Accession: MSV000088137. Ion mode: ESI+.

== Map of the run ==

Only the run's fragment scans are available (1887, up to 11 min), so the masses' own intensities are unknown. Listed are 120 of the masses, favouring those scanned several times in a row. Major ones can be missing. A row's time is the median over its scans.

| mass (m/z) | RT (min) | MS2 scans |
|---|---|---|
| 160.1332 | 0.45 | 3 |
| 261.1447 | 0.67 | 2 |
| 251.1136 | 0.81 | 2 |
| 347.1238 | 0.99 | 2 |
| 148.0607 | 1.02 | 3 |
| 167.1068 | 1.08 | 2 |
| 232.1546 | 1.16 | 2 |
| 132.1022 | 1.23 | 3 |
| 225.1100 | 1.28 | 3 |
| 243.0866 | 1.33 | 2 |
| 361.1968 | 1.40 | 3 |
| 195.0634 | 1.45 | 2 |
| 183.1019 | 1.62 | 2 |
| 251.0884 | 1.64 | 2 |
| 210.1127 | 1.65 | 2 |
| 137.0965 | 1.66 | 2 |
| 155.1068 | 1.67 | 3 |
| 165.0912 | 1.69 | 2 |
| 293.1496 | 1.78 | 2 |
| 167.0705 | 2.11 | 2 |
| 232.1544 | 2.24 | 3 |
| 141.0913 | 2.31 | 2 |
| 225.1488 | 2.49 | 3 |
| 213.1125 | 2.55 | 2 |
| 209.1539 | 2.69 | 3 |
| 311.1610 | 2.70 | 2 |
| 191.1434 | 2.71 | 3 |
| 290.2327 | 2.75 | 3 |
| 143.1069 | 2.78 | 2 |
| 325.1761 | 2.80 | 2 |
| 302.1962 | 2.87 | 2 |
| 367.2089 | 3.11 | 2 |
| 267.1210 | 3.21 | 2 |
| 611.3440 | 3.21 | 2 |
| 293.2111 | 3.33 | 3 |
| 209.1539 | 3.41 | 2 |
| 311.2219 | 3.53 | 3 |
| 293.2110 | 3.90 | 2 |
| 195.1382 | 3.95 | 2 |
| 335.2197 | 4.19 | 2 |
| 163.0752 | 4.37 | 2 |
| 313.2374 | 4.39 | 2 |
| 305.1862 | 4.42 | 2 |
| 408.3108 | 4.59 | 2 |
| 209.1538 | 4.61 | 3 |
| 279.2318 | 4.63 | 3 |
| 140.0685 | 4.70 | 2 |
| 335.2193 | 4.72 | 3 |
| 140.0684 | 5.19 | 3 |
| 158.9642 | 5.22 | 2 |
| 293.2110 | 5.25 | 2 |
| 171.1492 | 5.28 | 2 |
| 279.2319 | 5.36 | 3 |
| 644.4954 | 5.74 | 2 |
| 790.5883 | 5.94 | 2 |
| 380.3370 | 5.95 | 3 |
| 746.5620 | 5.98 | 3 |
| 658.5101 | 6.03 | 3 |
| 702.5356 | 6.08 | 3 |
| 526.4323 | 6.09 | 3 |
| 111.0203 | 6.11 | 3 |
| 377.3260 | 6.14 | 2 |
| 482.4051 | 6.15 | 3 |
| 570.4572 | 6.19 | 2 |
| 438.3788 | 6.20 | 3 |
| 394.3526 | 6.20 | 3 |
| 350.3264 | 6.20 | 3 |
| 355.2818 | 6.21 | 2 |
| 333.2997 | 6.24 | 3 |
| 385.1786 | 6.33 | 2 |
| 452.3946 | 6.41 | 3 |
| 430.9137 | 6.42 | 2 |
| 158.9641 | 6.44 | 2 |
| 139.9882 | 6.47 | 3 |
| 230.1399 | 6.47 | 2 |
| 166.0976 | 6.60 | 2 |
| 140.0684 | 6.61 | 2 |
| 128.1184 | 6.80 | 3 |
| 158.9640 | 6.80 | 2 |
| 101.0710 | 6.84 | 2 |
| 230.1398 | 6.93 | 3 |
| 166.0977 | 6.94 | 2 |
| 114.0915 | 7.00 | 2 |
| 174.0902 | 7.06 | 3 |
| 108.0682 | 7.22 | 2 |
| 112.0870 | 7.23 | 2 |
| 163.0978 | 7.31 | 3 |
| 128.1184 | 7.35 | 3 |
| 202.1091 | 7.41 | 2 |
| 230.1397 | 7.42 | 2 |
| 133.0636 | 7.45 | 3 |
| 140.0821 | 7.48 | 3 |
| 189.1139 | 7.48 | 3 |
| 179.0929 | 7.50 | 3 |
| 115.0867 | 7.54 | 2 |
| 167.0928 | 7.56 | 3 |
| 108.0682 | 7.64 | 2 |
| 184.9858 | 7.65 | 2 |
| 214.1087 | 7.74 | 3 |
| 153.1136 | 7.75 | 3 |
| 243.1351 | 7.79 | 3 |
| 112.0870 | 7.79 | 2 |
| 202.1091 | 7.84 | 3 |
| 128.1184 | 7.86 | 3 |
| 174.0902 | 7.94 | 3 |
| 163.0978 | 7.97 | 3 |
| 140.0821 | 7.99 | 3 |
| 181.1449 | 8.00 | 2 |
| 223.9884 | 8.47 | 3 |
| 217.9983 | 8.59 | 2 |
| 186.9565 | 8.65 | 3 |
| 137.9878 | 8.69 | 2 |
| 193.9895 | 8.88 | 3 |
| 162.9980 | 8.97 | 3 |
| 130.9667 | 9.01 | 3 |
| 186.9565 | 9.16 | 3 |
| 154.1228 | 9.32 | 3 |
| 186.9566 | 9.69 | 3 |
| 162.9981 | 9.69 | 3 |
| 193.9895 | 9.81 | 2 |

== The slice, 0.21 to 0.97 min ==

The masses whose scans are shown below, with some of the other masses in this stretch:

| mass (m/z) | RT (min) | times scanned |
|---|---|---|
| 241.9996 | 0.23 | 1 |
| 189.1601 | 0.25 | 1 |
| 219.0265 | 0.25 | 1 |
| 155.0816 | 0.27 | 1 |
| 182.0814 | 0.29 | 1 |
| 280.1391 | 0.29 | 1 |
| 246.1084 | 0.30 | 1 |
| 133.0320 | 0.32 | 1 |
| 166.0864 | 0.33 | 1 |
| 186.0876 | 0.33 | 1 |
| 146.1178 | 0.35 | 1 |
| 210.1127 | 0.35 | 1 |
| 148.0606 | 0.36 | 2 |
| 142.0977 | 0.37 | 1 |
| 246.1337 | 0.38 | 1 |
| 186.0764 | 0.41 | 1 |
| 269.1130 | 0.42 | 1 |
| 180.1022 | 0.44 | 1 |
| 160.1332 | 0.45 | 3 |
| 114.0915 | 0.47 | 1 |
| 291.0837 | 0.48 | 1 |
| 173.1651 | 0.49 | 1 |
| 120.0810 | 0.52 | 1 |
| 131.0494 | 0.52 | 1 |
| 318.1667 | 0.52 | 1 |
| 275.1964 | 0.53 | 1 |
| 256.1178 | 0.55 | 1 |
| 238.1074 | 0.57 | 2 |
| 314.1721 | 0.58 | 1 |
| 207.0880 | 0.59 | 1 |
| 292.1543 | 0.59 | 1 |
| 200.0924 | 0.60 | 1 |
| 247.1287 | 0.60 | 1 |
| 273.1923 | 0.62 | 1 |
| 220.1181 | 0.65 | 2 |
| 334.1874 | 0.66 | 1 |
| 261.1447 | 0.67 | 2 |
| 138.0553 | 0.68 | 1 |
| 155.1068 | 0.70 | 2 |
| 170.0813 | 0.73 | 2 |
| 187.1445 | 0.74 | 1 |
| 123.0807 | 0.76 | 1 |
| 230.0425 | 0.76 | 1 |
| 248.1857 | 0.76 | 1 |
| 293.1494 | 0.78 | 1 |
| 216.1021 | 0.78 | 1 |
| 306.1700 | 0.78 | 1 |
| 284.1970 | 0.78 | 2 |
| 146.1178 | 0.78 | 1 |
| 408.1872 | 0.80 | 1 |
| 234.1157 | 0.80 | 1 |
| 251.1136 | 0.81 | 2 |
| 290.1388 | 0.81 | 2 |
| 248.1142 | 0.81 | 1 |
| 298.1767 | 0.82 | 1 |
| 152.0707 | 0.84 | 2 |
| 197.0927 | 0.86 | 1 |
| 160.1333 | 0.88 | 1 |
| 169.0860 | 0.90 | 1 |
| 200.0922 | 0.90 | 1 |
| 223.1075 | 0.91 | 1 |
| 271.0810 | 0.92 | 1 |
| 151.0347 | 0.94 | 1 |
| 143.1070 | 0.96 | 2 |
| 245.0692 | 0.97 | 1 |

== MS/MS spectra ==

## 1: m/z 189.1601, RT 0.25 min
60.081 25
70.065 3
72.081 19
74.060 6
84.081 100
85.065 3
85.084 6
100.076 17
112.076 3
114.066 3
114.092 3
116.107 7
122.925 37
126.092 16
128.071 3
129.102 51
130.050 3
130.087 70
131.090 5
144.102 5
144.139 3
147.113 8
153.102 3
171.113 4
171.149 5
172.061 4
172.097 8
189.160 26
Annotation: Composition C9H21N2O2+; not identified further. Class: Carboxylic acids and derivatives.
Peak formulas, by exact mass:
60.081: C3H10N+
72.081: C4H10N+
74.060: C3H8NO+
84.081: C5H10N+
100.076: C5H10NO+ loss of C4H11NO
116.107: C6H14NO+ loss of C3H7NO
126.092: C7H12NO+
129.102: C6H13N2O+ loss of C3H8O
130.087: C6H12NO2+ loss of C3H9N
144.102: C7H14NO2+ loss of C2H7N
147.113: C6H15N2O2+ loss of C3H6
171.149: C9H19N2O+ loss of H2O
189.160: precursor

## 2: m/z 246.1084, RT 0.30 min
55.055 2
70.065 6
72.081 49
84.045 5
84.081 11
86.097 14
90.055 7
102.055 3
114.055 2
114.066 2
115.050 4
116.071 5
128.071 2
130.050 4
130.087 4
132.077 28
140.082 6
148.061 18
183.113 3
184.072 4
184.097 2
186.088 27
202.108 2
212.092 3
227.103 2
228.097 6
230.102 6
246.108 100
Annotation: Composition C9H16N3O5+; not identified further.
Peak formulas, by exact mass:
55.055: C4H7+
70.065: C4H8N+
72.081: C4H10N+
84.045: C4H6NO+
84.081: C5H10N+
86.097: C5H12N+
90.055: C3H8NO2+
102.055: C4H8NO2+
114.055: C5H8NO2+
114.066: C4H8N3O+
115.050: C4H7N2O2+
116.071: C5H10NO2+
128.071: C6H10NO2+
130.050: C5H8NO3+
130.087: C6H12NO2+
132.077: C4H10N3O2+
140.082: C6H10N3O+
148.061: C5H10NO4+ loss of C4H6N2O
186.088: C7H12N3O3+ loss of C2H4O2
228.097: C9H14N3O4+ loss of H2O
246.108: precursor

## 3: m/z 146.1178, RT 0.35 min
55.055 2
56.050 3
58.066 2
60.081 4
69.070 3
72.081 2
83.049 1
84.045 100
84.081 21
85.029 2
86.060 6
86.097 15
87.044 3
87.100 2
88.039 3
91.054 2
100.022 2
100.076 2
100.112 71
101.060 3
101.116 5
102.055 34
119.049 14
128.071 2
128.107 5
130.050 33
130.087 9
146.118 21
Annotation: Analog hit: a known compound | CC(O)CNC(C)C(=O)O | [M+H]+ | delta -1.9793 | +CH2 -O. (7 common, 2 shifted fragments) Likely C7H15NO2, observed as [M+H]+. The scaffold is a hypothesis.
Peak formulas, by exact mass:
58.066: C3H8N+ loss of C4H8O2
72.081: C4H10N+ loss of C3H6O2
84.045: C4H6NO+
84.081: C5H10N+ loss of C2H6O2
86.097: C5H12N+ loss of C2H4O2
100.076: C5H10NO+ loss of C2H6O
100.112: C6H14N+ loss of CH2O2
102.055: C4H8NO2+ loss of C3H8
128.107: C7H14NO+ loss of H2O
130.087: C6H12NO2+ loss of CH4
146.118: precursor

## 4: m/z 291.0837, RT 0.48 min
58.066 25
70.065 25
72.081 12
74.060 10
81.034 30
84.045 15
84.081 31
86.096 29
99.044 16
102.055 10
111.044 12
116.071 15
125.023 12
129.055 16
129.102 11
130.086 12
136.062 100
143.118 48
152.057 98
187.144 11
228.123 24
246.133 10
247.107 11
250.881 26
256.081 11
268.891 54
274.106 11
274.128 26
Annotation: By mass alone: 143.118 C7H15N2O+, 136.062 C5H6N5+, 130.086 C6H12NO2+, 129.102 C6H13N2O+, 129.055 C6H9O3+, 125.023 C6H5O3+, 116.071 C5H10NO2+, 111.044 C6H7O2+, 102.055 C4H8NO2+, 99.044 C5H7O2+, 86.096 C5H12N+, 84.081 C5H10N+, 84.045 C4H6NO+, 81.034 C5H5O+, 74.060 C3H8NO+, 72.081 C4H10N+, 70.065 C4H8N+, 58.066 C3H8N+. Commonly read as 136.062 (protonated adenine), 86.096 (leucine or isoleucine immonium), 84.081 (lysine or pipecolate immonium), though other structures fit.

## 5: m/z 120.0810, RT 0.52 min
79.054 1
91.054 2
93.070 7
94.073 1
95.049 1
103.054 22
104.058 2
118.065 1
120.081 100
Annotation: Composition C8H10N+; not identified further.
Peak formulas, by exact mass:
91.054: C7H7+ loss of CH3N
93.070: C7H9+ loss of HCN
103.054: C8H7+ loss of NH3
120.081: precursor

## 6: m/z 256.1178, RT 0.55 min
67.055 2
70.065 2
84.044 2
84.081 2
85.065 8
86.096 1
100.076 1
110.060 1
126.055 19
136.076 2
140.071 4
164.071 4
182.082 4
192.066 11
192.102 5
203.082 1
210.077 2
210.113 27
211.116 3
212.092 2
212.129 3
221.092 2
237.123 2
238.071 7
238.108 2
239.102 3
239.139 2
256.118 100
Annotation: C12H18NO5+; most likely C12H17NO5 as [M+H]+. No structure assigned.
Peak formulas, by exact mass:
67.055: C5H7+
70.065: C4H8N+
84.044: C4H6NO+
84.081: C5H10N+
85.065: C5H9O+
86.096: C5H12N+
100.076: C5H10NO+
110.060: C6H8NO+
126.055: C6H8NO2+
136.076: C8H10NO+
140.071: C7H10NO2+
164.071: C9H10NO2+ loss of C3H8O3
182.082: C9H12NO3+ loss of C3H6O2
192.066: C10H10NO3+
192.102: C11H14NO2+ loss of CH2O2 + H2O
210.077: C10H12NO4+ loss of C2H6O
210.113: C11H16NO3+ loss of CH2O2
212.092: C10H14NO4+ loss of C2H4O
212.129: C11H18NO3+ loss of CO2
238.108: C12H16NO4+ loss of H2O
256.118: precursor

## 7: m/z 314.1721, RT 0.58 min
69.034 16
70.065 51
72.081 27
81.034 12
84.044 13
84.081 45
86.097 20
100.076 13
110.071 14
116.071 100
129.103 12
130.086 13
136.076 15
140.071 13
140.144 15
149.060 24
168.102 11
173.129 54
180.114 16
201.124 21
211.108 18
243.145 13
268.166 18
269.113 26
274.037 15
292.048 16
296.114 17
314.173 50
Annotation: Formula candidates: C14H24N3O5+, score 0.80. The first would be C14H23N3O5 as [M+H]+. If C14H24N3O5+: assigned product ions: 269.113 C12H17N2O5+, 268.166 C13H22N3O3+, 211.108 C10H15N2O3+, 201.124 C9H17N2O3+, 180.114 C9H14N3O+, 173.129 C8H17N2O2+, 168.102 C9H14NO2+, 149.060 C9H9O2+, 140.144 C9H18N+, 140.071 C7H10NO2+, 136.076 C8H10NO+, 130.086 C6H12NO2+, 129.103 C6H13N2O+, 116.071 C5H10NO2+, 110.071 C5H8N3+, 100.076 C5H10NO+, 86.097 C5H12N+, 84.081 C5H10N+, 84.044 C4H6NO+, 81.034 C5H5O+, 72.081 C4H10N+, 70.065 C4H8N+, 69.034 C4H5O+. Mass differences fit CH2O2 to 268.166.

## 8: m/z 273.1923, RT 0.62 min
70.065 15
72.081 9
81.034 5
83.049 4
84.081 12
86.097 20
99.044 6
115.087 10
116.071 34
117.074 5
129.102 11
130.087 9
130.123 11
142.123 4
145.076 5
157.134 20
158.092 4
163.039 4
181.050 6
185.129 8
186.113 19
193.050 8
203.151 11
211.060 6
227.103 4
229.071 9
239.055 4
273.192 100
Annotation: C12H25N4O3+; most likely C12H24N4O3 as [M+H]+. No structure assigned. Class: Carboxylic acids and derivatives.
Peak formulas, by exact mass:
70.065: C4H8N+
72.081: C4H10N+
81.034: C5H5O+
83.049: C5H7O+
84.081: C5H10N+
86.097: C5H12N+
99.044: C5H7O2+
115.087: C5H11N2O+
116.071: C5H10NO2+
129.102: C6H13N2O+
130.087: C6H12NO2+
130.123: C7H16NO+
142.123: C8H16NO+
145.076: C9H9N2+
157.134: C8H17N2O+
158.092: C6H12N3O2+
185.129: C9H17N2O2+ loss of C3H8N2O
186.113: C9H16NO3+ loss of C3H9N3
203.151: C8H19N4O2+ loss of C4H6O
273.192: precursor

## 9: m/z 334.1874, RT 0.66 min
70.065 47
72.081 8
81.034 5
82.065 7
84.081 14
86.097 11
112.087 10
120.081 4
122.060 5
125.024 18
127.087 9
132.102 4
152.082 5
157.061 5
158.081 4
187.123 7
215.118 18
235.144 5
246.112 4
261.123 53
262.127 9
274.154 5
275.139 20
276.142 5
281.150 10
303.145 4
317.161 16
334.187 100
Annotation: C16H24N5O3+ fits the precursor's mass; [M+H]+ of C16H23N5O3. Structure not assigned.
Peak formulas, by exact mass:
70.065: C4H8N+
72.081: C4H10N+
81.034: C5H5O+
82.065: C5H8N+
84.081: C5H10N+
86.097: C5H12N+
112.087: C5H10N3+
120.081: C8H10N+
122.060: C7H8NO+
125.024: C6H5O3+
127.087: C6H11N2O+
132.102: C6H14NO2+
152.082: C7H10N3O+
157.061: C6H9N2O3+
158.081: C7H12NO3+
187.123: C12H15N2+
215.118: C13H15N2O+
235.144: C13H19N2O2+ loss of C3H5N3O
246.112: C14H16NO3+ loss of C2H8N4
261.123: C14H17N2O3+ loss of C2H7N3
274.154: C15H20N3O2+ loss of CH4N2O
275.139: C15H19N2O3+ loss of CH5N3
303.145: C15H19N4O3+ loss of CH5N
317.161: C16H21N4O3+ loss of NH3
334.187: precursor

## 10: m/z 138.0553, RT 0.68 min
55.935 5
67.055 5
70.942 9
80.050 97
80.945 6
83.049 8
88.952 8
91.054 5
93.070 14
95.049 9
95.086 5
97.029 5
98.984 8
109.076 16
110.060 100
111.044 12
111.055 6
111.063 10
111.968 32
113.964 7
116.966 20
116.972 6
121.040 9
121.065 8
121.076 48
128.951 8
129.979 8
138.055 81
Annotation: Composition C7H8NO2+; not identified further.
Peak formulas, by exact mass:
67.055: C5H7+ loss of C2HNO2
80.050: C5H6N+ loss of C2H2O2
83.049: C5H7O+ loss of C2HNO
95.049: C6H7O+ loss of HNCO
97.029: C5H5O2+ loss of C2H3N
110.060: C6H8NO+ loss of CO
111.044: C6H7O2+ loss of HCN
138.055: precursor

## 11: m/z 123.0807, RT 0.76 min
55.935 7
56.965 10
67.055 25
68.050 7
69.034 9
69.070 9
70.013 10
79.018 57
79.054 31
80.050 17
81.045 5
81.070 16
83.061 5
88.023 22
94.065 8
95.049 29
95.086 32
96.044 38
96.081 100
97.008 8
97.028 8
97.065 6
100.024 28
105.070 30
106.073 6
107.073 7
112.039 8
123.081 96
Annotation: C8H11O+; most likely C8H10O as [M+H]+. No structure assigned.
Peak formulas, by exact mass:
67.055: C5H7+ loss of C3H4O
69.034: C4H5O+ loss of C4H6
69.070: C5H9+ loss of C3H2O
79.018: C5H3O+ loss of C3H8
79.054: C6H7+ loss of C2H4O
81.070: C6H9+ loss of C2H2O
95.049: C6H7O+ loss of C2H4
95.086: C7H11+ loss of CO
97.065: C6H9O+ loss of C2H2
105.070: C8H9+ loss of H2O
123.081: precursor
Chance of each structure for C8H10O [M+H]+:
2-Methylbenzyl alcohol, Cc1ccccc1CO 6%
4-Ethylphenol, CCc1ccc(O)cc1 3%
1-Phenylethanol, CC(O)c1ccccc1 3%
something else 88%

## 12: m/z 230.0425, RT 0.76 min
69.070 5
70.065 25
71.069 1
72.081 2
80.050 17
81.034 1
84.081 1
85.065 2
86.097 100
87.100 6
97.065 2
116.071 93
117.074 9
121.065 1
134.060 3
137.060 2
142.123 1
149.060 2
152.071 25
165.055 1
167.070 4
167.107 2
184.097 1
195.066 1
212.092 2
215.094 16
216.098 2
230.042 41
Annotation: Tentative composition C10H9NNaO4+. Another ion of the same compound would help confirm this.

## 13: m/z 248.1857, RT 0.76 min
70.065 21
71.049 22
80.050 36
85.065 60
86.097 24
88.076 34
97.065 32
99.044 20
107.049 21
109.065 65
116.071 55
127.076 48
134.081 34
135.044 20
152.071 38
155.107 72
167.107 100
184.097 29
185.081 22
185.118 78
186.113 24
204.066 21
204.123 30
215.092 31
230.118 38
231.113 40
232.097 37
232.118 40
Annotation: Tentative composition C12H26NO4+.
Peak formulas, by exact mass:
70.065: C4H8N+
71.049: C4H7O+
80.050: C5H6N+
85.065: C5H9O+
86.097: C5H12N+
88.076: C4H10NO+
97.065: C6H9O+
99.044: C5H7O2+
107.049: C7H7O+
109.065: C7H9O+
116.071: C5H10NO2+
127.076: C7H11O2+
134.081: C5H12NO3+
155.107: C9H15O2+
167.107: C10H15O2+
185.118: C10H17O3+
186.113: C9H16NO3+
204.123: C9H18NO4+ loss of C3H8
Chance of each structure for C12H22O4 [M+NH4]+:
10-ethoxy-10-oxodecanoic acid, CCOC(=O)CCCCCCCCC(=O)O 6%
ethyl 5-[(4S)-2,2-dimethyl-1,3-dioxolan-4-yl]pentanoate, CCOC(=O)CCCCC1COC(C)(C)O1 6%
something else 88%

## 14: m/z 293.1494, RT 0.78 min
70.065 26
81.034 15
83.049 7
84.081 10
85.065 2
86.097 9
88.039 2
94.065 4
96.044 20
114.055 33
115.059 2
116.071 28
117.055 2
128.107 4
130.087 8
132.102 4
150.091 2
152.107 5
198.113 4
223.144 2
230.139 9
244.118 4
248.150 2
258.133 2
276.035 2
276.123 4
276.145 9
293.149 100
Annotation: C15H21N2O4+; most likely C15H20N2O4 as [M+H]+. No structure assigned. A better scan would help confirm this.
Peak formulas, by exact mass:
70.065: C4H8N+
81.034: C5H5O+
83.049: C5H7O+
84.081: C5H10N+
85.065: C5H9O+
86.097: C5H12N+
88.039: C3H6NO2+
94.065: C6H8N+
96.044: C5H6NO+
114.055: C5H8NO2+
116.071: C5H10NO2+
117.055: C5H9O3+
128.107: C7H14NO+
130.087: C6H12NO2+
132.102: C6H14NO2+
150.091: C9H12NO+
152.107: C9H14NO+
198.113: C10H16NO3+ loss of C5H5NO
223.144: C12H19N2O2+ loss of C3H2O2
276.123: C15H18NO4+ loss of NH3
293.149: precursor

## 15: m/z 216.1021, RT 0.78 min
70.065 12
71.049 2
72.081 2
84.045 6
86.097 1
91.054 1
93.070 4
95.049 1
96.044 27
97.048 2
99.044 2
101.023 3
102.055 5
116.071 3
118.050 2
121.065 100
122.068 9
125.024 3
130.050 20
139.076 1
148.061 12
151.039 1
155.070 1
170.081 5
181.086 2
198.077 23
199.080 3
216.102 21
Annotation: Tentative composition C13H14NO2+.
Peak formulas, by exact mass:
70.065: C4H8N+
84.045: C4H6NO+
93.070: C7H9+
96.044: C5H6NO+
102.055: C4H8NO2+
121.065: C8H9O+ loss of C5H5NO
216.102: precursor

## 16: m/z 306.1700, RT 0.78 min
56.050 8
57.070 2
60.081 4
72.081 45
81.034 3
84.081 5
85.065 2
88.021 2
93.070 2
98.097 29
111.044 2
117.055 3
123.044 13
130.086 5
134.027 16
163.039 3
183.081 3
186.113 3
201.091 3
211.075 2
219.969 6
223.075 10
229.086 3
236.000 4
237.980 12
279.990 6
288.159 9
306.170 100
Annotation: Tentative composition C17H24NO4+.
Peak formulas, by exact mass:
56.050: C3H6N+
57.070: C4H9+
60.081: C3H10N+
72.081: C4H10N+
81.034: C5H5O+
84.081: C5H10N+
85.065: C5H9O+
93.070: C7H9+
98.097: C6H12N+
111.044: C6H7O2+
117.055: C5H9O3+
123.044: C7H7O2+
130.086: C6H12NO2+
163.039: C9H7O3+
186.113: C9H16NO3+
201.091: C13H13O2+
211.075: C14H11O2+
229.086: C14H13O3+
288.159: C17H22NO3+ loss of H2O
306.170: precursor

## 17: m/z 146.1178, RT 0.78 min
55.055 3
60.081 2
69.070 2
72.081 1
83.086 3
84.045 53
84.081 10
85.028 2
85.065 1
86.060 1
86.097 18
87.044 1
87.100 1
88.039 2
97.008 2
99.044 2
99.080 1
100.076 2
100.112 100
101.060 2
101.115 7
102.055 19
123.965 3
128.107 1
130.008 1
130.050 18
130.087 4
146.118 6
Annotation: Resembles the [M+H]+ spectrum of a known compound (CC(O)CNC(C)C(=O)O, m/z 148.0968); the precursor differs by +CH2 -O. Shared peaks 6, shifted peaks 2. Formula C7H15NO2, [M+H]+. The scaffold is a hypothesis.
Peak formulas, by exact mass:
72.081: C4H10N+ loss of C3H6O2
84.045: C4H6NO+
84.081: C5H10N+ loss of C2H6O2
86.097: C5H12N+ loss of C2H4O2
100.076: C5H10NO+ loss of C2H6O
100.112: C6H14N+ loss of CH2O2
102.055: C4H8NO2+ loss of C3H8
128.107: C7H14NO+ loss of H2O
130.087: C6H12NO2+ loss of CH4
146.118: precursor

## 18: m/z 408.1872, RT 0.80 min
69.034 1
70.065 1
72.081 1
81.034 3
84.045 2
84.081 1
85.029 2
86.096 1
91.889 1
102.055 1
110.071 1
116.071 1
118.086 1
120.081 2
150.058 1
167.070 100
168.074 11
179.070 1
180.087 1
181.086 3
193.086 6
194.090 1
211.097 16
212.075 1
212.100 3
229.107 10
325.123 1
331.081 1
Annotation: [M+NH4]+ of C17H26O10; a weak lead is COc1cc(CC(O)CO)cc(OC)c1OC1OC(CO)C(O)C(O)C1O or something close to it.
Peak formulas, by exact mass:
167.070: C9H11O3+
193.086: C11H13O3+
211.097: C11H15O4+
229.107: C11H17O5+

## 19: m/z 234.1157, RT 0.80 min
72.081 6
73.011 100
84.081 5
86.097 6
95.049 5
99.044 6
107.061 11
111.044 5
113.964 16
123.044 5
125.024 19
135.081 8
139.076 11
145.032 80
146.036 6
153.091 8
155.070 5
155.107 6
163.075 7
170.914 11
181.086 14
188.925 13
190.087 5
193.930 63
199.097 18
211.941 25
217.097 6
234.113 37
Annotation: Composition C10H20NO3S+; not identified further. Class: Carboxylic acids and derivatives.
Peak formulas, by exact mass:
72.081: C4H10N+
73.011: C3H5S+
84.081: C5H10N+
86.097: C5H12N+
95.049: C6H7O+
99.044: C5H7O2+
111.044: C6H7O2+
123.044: C7H7O2+
125.024: C6H5O3+
135.081: C9H11O+
139.076: C8H11O2+
145.032: C6H9O2S+ loss of C4H11NO
153.091: C9H13O2+
155.070: C8H11O3+
155.107: C9H15O2+ loss of CH5NOS

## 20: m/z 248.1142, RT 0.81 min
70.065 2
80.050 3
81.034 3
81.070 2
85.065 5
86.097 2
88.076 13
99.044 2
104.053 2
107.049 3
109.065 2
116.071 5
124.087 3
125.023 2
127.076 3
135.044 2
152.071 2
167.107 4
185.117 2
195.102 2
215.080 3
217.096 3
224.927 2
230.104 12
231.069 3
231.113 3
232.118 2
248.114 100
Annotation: Tentative composition C11H14N5O2+.
Peak formulas, by exact mass:
70.065: C4H8N+
80.050: C5H6N+
81.034: C5H5O+
81.070: C6H9+
85.065: C5H9O+
88.076: C4H10NO+
99.044: C5H7O2+
107.049: C7H7O+
109.065: C7H9O+
116.071: C5H10NO2+
124.087: C6H10N3+
127.076: C7H11O2+
135.044: C8H7O2+
152.071: C8H10NO2+ loss of C3H4N4
215.080: C10H9N5O+•
217.096: C10H11N5O+•
230.104: C11H12N5O+ loss of H2O
231.113: C11H13N5O+•
248.114: precursor

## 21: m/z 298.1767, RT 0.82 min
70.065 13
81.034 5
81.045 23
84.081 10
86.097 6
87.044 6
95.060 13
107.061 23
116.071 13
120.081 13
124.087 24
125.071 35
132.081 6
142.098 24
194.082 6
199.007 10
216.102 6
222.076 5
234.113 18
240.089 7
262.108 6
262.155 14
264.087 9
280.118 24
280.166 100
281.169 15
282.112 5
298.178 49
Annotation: C14H24N3O4+; most likely C14H23N3O4 as [M+H]+. No structure assigned.
Peak formulas, by exact mass:
70.065: C4H8N+
81.034: C5H5O+
81.045: C4H5N2+
84.081: C5H10N+
86.097: C5H12N+
87.044: C4H7O2+
95.060: C5H7N2+
107.061: C6H7N2+
116.071: C5H10NO2+
120.081: C8H10N+
124.087: C6H10N3+
125.071: C6H9N2O+
132.081: C9H10N+
142.098: C6H12N3O+
194.082: C10H12NO3+
216.102: C13H14NO2+
234.113: C13H16NO3+
262.155: C14H20N3O2+ loss of 2 H2O
280.166: C14H22N3O3+ loss of H2O
298.178: precursor
Chance of each structure for C14H23N3O4 [M+H]+:
O=C(O)CCCCCCC(=O)NC(CO)Cc1cnc[nH]1 (in silico) 21%
something else 79%

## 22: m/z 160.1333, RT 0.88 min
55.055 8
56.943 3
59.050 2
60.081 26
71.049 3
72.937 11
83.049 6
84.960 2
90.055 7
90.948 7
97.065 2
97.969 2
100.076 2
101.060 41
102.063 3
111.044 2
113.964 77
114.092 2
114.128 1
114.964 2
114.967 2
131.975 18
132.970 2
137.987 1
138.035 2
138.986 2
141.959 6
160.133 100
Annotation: Tentative composition C8H18NO2+.

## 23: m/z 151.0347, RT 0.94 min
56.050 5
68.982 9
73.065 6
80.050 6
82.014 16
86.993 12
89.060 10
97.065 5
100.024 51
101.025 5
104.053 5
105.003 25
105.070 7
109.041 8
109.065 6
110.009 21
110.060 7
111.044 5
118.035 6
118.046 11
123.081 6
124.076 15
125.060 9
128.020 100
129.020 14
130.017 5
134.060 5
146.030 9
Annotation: Reads as magnesium adduct ion (MgC5H7N2O2+).

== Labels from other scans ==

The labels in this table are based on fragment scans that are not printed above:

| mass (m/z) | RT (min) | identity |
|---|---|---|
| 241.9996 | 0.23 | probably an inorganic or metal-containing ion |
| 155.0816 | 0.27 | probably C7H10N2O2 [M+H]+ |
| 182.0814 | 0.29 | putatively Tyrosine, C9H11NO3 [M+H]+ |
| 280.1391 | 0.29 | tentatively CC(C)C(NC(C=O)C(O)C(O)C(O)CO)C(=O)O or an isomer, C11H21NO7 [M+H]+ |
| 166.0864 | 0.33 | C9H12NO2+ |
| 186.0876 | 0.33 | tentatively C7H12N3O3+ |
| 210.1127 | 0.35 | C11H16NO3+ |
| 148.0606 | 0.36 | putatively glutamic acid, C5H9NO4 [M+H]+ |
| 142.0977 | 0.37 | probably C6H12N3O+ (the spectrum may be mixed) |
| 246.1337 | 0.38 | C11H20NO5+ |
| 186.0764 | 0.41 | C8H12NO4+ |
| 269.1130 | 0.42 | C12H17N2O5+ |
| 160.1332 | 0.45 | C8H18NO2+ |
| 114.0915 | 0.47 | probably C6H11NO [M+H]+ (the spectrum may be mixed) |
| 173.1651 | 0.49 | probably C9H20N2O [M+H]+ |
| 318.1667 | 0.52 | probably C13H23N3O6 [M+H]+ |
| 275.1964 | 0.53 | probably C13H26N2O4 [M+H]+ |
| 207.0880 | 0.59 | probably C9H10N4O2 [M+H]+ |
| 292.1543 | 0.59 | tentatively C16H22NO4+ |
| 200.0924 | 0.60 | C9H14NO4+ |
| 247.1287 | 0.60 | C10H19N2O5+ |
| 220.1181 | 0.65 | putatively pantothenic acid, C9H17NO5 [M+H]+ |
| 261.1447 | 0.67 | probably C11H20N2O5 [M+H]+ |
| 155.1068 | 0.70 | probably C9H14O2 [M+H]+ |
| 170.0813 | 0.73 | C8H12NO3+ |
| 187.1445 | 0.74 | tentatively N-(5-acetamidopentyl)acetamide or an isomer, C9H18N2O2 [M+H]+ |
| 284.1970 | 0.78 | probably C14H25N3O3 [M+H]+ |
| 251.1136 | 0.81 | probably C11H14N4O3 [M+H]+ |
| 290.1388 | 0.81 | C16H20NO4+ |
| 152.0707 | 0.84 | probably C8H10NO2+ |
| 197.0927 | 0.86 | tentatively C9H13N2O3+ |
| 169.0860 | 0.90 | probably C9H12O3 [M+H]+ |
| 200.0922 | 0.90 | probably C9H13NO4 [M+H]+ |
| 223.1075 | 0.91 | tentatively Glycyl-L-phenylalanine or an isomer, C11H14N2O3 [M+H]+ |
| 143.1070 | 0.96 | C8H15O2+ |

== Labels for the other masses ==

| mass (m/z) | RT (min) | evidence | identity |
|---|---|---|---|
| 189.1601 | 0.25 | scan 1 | C9H21N2O2+ |
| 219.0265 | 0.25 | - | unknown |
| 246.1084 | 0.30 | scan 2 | C9H16N3O5+ |
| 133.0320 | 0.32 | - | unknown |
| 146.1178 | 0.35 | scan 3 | probably C7H15NO2 [M+H]+ |
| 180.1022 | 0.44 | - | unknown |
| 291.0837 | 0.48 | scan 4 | unknown |
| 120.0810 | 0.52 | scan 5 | C8H10N+ |
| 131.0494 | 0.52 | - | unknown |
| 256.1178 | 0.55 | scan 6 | probably C12H17NO5 [M+H]+ |
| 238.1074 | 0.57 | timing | probably [M+H-H2O]+ of the molecule that gives 256.1178 (C12H17NO5) |
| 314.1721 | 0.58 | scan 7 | unknown |
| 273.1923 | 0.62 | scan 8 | probably C12H24N4O3 [M+H]+ |
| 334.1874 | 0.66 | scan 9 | probably C16H23N5O3 [M+H]+ |
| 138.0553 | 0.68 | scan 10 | C7H8NO2+ |
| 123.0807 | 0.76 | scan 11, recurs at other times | probably C8H10O [M+H]+ (perhaps background, or a peak's tail) |
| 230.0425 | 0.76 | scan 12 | tentatively C10H9NNaO4+ |
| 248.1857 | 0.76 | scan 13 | tentatively C12H26NO4+ |
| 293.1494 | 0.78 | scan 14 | probably C15H20N2O4 [M+H]+ |
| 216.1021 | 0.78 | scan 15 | tentatively C13H14NO2+ |
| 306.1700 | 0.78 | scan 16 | tentatively C17H24NO4+ |
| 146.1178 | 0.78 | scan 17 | probably C7H15NO2 [M+H]+ |
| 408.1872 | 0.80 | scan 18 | tentatively COc1cc(CC(O)CO)cc(OC)c1OC1OC(CO)C(O)C(O)C1O or an isomer, C17H26O10 [M+NH4]+ |
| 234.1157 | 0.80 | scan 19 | C10H20NO3S+ |
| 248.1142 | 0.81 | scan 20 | tentatively C11H14N5O2+ |
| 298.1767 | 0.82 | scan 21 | probably C14H23N3O4 [M+H]+ |
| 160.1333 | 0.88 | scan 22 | tentatively C8H18NO2+ |
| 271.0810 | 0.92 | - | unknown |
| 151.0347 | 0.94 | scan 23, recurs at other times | probably a magnesium adduct ion (perhaps background, or a peak's tail) |
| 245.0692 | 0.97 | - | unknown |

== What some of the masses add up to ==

- At 0.55 min, 2 masses probably come from one molecule, C12H17NO5: 256.1178 [M+H]+ and 238.1074 [M+H-H2O]+.